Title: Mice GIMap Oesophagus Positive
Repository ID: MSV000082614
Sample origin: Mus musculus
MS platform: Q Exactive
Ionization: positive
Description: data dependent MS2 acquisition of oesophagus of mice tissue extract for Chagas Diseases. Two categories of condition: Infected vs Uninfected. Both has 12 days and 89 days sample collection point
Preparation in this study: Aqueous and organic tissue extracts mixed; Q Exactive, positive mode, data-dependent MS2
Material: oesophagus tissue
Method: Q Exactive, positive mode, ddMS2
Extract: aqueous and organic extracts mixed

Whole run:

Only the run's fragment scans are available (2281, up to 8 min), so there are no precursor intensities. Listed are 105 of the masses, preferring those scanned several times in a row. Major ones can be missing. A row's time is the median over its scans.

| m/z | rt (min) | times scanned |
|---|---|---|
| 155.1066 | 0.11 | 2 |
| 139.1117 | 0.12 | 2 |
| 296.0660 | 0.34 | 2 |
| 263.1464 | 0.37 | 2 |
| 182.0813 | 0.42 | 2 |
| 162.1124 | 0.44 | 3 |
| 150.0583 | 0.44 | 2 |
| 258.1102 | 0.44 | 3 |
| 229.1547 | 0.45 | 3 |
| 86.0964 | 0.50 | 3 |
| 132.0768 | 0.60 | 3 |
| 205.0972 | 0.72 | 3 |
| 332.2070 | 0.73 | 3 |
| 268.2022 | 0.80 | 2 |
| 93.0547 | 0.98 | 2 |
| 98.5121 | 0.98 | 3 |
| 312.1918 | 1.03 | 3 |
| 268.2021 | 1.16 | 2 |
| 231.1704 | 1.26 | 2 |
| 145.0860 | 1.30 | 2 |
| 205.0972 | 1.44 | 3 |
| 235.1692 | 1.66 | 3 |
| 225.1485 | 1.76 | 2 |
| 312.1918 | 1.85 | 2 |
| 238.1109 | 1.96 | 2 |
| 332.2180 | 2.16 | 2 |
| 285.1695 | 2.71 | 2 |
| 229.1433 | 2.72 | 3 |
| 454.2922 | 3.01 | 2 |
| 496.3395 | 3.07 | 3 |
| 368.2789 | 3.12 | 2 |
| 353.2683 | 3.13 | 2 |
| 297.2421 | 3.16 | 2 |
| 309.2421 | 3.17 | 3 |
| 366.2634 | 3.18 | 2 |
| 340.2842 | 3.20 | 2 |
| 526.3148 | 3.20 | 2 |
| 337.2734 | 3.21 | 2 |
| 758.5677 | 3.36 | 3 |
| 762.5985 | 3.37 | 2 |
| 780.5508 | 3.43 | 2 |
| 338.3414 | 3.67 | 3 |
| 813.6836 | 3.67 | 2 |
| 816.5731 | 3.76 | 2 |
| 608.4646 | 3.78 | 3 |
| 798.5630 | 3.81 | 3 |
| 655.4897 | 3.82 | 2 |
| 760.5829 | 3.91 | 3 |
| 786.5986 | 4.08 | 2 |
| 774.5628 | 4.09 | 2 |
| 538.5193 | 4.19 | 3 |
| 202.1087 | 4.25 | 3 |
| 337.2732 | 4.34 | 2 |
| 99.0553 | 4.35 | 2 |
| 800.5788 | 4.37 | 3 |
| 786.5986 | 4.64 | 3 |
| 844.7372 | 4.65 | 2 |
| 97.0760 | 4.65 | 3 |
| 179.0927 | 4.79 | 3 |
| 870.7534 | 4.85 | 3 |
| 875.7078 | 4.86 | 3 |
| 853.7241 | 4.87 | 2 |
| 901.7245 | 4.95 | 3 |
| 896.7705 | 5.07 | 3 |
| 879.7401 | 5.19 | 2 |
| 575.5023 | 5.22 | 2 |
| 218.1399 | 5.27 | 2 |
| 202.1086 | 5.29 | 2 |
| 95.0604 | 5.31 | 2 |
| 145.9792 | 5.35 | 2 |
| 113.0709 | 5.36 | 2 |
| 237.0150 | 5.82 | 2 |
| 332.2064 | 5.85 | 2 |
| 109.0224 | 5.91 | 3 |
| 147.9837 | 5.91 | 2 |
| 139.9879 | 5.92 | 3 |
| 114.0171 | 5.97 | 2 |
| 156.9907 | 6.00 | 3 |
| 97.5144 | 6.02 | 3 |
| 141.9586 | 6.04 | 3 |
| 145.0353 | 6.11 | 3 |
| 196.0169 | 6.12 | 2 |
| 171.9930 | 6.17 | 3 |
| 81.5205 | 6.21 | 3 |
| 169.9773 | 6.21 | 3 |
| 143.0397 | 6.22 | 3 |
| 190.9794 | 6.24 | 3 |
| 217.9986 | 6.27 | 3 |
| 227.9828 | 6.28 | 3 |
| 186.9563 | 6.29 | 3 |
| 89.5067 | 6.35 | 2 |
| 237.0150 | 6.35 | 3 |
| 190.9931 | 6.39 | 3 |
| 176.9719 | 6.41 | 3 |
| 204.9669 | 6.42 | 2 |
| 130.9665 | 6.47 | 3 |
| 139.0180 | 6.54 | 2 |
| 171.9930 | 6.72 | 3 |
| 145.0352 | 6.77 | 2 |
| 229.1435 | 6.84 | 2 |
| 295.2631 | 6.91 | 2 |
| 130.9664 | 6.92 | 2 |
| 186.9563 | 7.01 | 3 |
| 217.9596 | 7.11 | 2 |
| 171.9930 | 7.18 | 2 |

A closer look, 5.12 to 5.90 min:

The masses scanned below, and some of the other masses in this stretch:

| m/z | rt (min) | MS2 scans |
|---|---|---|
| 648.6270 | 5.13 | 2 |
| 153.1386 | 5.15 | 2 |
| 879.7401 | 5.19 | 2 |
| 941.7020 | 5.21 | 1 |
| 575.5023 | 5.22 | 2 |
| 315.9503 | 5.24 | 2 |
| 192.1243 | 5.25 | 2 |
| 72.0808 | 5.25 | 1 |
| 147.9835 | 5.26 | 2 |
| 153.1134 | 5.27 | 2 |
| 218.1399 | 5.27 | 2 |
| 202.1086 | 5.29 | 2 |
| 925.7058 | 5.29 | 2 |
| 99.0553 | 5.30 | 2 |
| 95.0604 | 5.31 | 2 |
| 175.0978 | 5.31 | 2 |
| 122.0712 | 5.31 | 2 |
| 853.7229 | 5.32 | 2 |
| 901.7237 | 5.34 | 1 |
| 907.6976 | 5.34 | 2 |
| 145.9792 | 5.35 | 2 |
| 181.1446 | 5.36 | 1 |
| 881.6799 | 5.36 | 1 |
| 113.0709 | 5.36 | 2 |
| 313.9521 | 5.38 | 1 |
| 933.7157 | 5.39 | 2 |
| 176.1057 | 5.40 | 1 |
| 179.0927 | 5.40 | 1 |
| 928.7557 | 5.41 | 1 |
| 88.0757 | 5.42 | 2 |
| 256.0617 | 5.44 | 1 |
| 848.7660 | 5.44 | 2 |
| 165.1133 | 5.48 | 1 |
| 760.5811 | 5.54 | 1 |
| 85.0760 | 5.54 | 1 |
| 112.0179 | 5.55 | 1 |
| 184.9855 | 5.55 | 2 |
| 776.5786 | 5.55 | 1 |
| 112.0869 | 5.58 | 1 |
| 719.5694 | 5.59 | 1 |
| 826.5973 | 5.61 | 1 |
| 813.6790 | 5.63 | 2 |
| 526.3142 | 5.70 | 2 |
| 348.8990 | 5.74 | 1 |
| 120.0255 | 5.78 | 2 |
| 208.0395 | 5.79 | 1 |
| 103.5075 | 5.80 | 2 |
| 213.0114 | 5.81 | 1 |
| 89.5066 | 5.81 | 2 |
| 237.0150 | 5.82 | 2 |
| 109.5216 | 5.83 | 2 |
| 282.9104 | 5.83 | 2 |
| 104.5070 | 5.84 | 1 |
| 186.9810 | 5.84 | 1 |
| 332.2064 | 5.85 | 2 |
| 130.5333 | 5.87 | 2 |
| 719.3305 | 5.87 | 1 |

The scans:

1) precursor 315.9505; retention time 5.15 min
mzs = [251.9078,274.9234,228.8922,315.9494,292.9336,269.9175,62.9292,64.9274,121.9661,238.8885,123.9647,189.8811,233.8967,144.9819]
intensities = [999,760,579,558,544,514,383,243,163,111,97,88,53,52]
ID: Reads as inorganic or metal-containing ion. Confidence 0.80.

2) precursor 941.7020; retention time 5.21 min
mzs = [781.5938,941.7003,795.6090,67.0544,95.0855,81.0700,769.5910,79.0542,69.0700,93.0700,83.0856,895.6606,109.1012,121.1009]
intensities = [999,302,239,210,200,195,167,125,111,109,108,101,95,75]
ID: Best ion formula, uncertain: C59H98KO6+. Another ion of the same compound would help confirm this. Confidence 0.78.
Annotated peaks:
  941.7003: C59H98KO6+ precursor
  895.6606: C57H92KO5+ (loss of C2H6O)
  769.5910: C50H82KO3+ (loss of C9H16O3)
  121.1009: C9H13+
  109.1012: C8H13+
  95.0855: C7H11+
  93.0700: C7H9+
  83.0856: C6H11+
  81.0700: C6H9+
  79.0542: C6H7+
  69.0700: C5H9+
  67.0544: C5H7+

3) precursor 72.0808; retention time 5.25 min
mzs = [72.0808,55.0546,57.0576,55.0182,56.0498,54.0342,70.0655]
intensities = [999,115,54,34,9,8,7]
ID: C4H10N+; most likely C4H9N as [M+H]+. No structure assigned. Confidence 0.88.
Annotated peaks:
  72.0808: C4H10N+ precursor
  56.0498: C3H6N+ (loss of CH4)
  55.0546: C4H7+ (loss of NH3)
Chance of each structure:
  Pyrrolidine, C1CCNC1 as [M+H]+ 24%
  1-amino-2-methylpropan-2-ol, CC(C)(O)CN as [M+H-H2O]+ 5%
  not listed 71%

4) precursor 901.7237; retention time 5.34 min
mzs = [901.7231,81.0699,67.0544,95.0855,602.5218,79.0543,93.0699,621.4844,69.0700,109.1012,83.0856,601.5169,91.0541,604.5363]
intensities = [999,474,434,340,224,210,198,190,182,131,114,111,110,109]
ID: Best ion formula, uncertain: C57H98NaO6+.
Annotated peaks:
  901.7231: C57H98NaO6+ precursor
  621.4844: C39H66NaO4+
  109.1012: C8H13+
  95.0855: C7H11+
  93.0699: C7H9+
  91.0541: C7H7+
  83.0856: C6H11+
  81.0699: C6H9+
  79.0543: C6H7+
  69.0700: C5H9+
  67.0544: C5H7+

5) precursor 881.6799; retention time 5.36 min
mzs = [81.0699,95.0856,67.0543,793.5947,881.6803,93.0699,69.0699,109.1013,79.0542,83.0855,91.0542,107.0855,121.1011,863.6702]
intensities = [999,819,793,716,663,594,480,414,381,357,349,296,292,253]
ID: Precursor loses H2O to 863.6702. Low-mass fragments fit 121.1011 C9H13+, 109.1013 C8H13+, 107.0855 C8H11+, 95.0856 C7H11+, 93.0699 C7H9+, 91.0542 C7H7+, 83.0855 C6H11+, 81.0699 C6H9+, 79.0542 C6H7+, 69.0699 C5H9+, 67.0543 C5H7+. Commonly read as 91.0542 (benzyl or tropylium), though other structures fit. No confident formula. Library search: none.

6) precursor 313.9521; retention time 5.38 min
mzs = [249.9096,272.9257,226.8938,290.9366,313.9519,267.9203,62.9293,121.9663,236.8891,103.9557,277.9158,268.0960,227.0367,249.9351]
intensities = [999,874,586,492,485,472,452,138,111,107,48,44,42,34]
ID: Reads as inorganic or metal-containing ion. Confidence 0.80.

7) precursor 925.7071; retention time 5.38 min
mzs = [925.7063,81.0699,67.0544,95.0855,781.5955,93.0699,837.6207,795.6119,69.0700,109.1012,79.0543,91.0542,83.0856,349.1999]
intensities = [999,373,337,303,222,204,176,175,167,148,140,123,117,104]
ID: Low-mass fragments fit 109.1012 C8H13+, 95.0855 C7H11+, 93.0699 C7H9+, 91.0542 C7H7+, 83.0856 C6H11+, 81.0699 C6H9+, 79.0543 C6H7+, 69.0700 C5H9+, 67.0544 C5H7+. Commonly read as 91.0542 (benzyl or tropylium), though other structures fit. No confident formula. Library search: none.

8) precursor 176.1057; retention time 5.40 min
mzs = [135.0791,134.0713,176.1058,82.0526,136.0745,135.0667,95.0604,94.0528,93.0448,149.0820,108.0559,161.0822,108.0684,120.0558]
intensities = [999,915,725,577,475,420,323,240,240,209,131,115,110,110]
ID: Low-mass fragments fit 161.0822 C8H9N4+, 149.0820 C7H9N4+, 135.0667 C6H7N4+, 134.0713 C7H8N3+, 120.0558 C6H6N3+, 108.0559 C5H6N3+. No confident formula. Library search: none.

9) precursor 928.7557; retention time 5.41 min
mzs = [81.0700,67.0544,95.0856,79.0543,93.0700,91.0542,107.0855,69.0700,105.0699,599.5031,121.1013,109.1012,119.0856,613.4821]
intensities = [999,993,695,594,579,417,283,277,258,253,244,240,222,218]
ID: Best ion formula, uncertain: C57H102NO8+.
Annotated peaks:
  613.4821: C39H65O5+
  599.5031: C39H67O4+
  121.1013: C9H13+
  119.0856: C9H11+
  109.1012: C8H13+
  107.0855: C8H11+
  105.0699: C8H9+
  95.0856: C7H11+
  93.0700: C7H9+
  91.0542: C7H7+
  81.0700: C6H9+
  79.0543: C6H7+
  69.0700: C5H9+
  67.0544: C5H7+

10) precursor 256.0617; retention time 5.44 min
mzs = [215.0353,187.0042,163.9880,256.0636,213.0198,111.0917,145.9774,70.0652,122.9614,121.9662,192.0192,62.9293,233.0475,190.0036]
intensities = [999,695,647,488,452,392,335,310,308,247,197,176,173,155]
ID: Likely iron adduct ion: FeC8H16N4O2+. Confidence 0.88.

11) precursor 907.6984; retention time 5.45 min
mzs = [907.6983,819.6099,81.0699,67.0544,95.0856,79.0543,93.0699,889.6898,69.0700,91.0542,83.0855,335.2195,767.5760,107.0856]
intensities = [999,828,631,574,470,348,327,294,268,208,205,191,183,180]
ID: Precursor loses H2O to 889.6898. Low-mass fragments fit 107.0856 C8H11+, 95.0856 C7H11+, 93.0699 C7H9+, 91.0542 C7H7+, 83.0855 C6H11+, 81.0699 C6H9+, 79.0543 C6H7+, 69.0700 C5H9+, 67.0544 C5H7+. Commonly read as 91.0542 (benzyl or tropylium), though other structures fit. No confident formula. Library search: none.

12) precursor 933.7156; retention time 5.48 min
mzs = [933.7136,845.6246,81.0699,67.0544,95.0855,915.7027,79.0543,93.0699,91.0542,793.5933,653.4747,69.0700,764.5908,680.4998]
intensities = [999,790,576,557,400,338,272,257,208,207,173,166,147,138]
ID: Best ion formula, uncertain: C57H98NaO8+.
Annotated peaks:
  933.7136: C57H98NaO8+ precursor
  915.7027: C57H96NaO7+ (loss of H2O)
  845.6246: C52H86NaO7+ (loss of C5H12O)
  793.5933: C48H82NaO7+ (loss of C9H16O)
  764.5908: C47H81NaO6+•
  653.4747: C39H66NaO6+
  95.0855: C7H11+
  93.0699: C7H9+
  91.0542: C7H7+
  81.0699: C6H9+
  79.0543: C6H7+
  69.0700: C5H9+
  67.0544: C5H7+

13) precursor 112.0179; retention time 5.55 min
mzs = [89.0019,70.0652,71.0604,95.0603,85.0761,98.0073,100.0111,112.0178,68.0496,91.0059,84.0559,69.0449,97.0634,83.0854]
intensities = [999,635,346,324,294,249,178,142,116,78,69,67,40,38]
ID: No confident formula. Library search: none.

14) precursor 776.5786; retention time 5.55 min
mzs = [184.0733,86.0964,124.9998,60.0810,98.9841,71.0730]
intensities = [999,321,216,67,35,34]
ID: C42H83NO9P+; most likely C42H82NO9P as [M+H]+. No structure assigned. Confidence 0.85.
Annotated peaks:
  184.0733: C5H15NO4P+
  124.9998: C2H6O4P+
  86.0964: C5H12N+
  60.0810: C3H10N+

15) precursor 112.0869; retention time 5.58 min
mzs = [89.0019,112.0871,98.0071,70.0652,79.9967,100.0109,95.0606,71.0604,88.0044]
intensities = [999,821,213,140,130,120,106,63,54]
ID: C5H10N3+; most likely C5H9N3 as [M+H]+. No structure assigned. Much of the strong signal is not assigned to this ion.

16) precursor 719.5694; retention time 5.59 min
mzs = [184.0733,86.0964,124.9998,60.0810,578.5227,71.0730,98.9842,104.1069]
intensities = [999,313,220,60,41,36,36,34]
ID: C39H80N2O7P+; most likely C39H79N2O7P as [M+H]+. No structure assigned. Confidence 0.87.
Annotated peaks:
  184.0733: C5H15NO4P+
  124.9998: C2H6O4P+
  86.0964: C5H12N+
  60.0810: C3H10N+

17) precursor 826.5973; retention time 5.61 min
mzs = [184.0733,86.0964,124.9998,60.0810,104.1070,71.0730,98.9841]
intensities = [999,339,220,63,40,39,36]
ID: C46H85NO9P+; most likely C46H84NO9P as [M+H]+. No structure assigned. Confidence 0.87. Likely class: Glycerophospholipids.
Annotated peaks:
  184.0733: C5H15NO4P+
  124.9998: C2H6O4P+
  104.1070: C5H14NO+
  86.0964: C5H12N+
  60.0810: C3H10N+

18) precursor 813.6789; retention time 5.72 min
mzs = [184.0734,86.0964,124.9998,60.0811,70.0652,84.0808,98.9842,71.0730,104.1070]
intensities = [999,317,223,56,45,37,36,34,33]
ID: Low-mass fragments fit 86.0964 C5H12N+, 60.0811 C3H10N+. No confident formula. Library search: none.

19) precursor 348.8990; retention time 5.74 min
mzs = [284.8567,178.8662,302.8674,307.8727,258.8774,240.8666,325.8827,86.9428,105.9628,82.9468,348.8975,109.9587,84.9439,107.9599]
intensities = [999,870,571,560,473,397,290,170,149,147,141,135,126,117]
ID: Reads as inorganic or metal-containing ion. Confidence 0.80.

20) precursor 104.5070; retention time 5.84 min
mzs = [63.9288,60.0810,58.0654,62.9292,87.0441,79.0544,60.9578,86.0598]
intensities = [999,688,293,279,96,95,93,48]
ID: No confident formula. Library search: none.

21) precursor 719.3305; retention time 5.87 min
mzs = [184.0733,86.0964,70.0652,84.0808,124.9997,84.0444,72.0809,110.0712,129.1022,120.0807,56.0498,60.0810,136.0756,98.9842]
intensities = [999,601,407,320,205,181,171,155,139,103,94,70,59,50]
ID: Low-mass fragments fit 136.0756 C8H10NO+, 129.1022 C6H13N2O+, 120.0807 C8H10N+, 110.0712 C5H8N3+, 86.0964 C5H12N+, 84.0808 C5H10N+, 84.0444 C4H6NO+, 72.0809 C4H10N+, 70.0652 C4H8N+, 60.0810 C3H10N+, 56.0498 C3H6N+. Commonly read as 110.0712 (histidine immonium), 84.0808 (lysine or pipecolate immonium), 84.0444 (glutamate or glutamine fragment), though other structures fit. No confident formula. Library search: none.

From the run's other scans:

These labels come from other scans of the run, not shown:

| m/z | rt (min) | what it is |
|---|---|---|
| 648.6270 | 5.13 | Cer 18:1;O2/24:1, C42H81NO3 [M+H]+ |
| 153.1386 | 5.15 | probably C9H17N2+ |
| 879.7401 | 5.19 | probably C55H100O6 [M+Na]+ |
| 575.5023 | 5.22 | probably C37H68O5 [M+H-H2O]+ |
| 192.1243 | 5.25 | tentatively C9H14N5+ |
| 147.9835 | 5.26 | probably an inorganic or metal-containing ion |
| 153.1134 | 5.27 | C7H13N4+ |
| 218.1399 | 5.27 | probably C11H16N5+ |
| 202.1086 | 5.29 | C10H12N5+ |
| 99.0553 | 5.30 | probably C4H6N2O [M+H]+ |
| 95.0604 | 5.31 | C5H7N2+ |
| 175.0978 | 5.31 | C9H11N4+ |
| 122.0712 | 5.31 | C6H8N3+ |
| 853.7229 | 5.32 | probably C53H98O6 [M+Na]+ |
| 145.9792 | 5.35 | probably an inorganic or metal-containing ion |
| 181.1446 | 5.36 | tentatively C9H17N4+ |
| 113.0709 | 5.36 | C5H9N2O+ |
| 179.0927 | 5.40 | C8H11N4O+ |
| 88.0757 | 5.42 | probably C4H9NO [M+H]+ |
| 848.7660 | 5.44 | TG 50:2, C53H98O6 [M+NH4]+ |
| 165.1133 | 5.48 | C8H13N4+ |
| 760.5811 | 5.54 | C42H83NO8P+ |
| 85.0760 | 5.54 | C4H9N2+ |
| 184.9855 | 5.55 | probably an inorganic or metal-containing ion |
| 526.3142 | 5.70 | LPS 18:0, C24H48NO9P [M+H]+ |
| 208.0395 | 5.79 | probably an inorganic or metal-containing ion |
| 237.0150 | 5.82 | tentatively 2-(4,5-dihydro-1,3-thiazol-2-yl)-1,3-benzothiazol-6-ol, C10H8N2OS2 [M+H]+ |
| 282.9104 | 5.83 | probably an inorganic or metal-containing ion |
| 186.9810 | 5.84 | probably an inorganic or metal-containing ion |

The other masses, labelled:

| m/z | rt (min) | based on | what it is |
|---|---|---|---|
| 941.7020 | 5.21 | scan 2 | tentatively C59H98KO6+ |
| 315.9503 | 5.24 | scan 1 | probably an inorganic or metal-containing ion |
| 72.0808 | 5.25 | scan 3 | probably C4H9N [M+H]+ |
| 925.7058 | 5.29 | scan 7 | unknown |
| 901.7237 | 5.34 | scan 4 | tentatively C57H98NaO6+ |
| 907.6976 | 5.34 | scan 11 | unknown |
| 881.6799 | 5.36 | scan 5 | unknown |
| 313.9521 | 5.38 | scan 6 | probably an inorganic or metal-containing ion |
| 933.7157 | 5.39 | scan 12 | tentatively C57H98NaO8+ |
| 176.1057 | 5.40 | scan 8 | unknown |
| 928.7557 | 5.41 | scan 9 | tentatively C57H102NO8+ |
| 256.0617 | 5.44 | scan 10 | probably an iron adduct ion |
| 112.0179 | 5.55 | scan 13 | unknown |
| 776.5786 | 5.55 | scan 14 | probably C42H82NO9P [M+H]+ |
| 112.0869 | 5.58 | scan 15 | probably C5H9N3 [M+H]+ (the spectrum may be mixed) |
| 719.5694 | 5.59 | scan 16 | probably C39H79N2O7P [M+H]+ |
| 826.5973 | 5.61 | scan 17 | probably C46H84NO9P [M+H]+ |
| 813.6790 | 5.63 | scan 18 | unknown |
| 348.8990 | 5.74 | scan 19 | probably an inorganic or metal-containing ion |
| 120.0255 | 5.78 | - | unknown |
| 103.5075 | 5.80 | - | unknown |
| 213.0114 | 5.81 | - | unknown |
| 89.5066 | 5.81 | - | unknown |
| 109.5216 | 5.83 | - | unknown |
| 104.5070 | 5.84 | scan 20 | unknown |
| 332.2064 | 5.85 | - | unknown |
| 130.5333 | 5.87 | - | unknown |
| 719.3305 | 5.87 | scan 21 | unknown |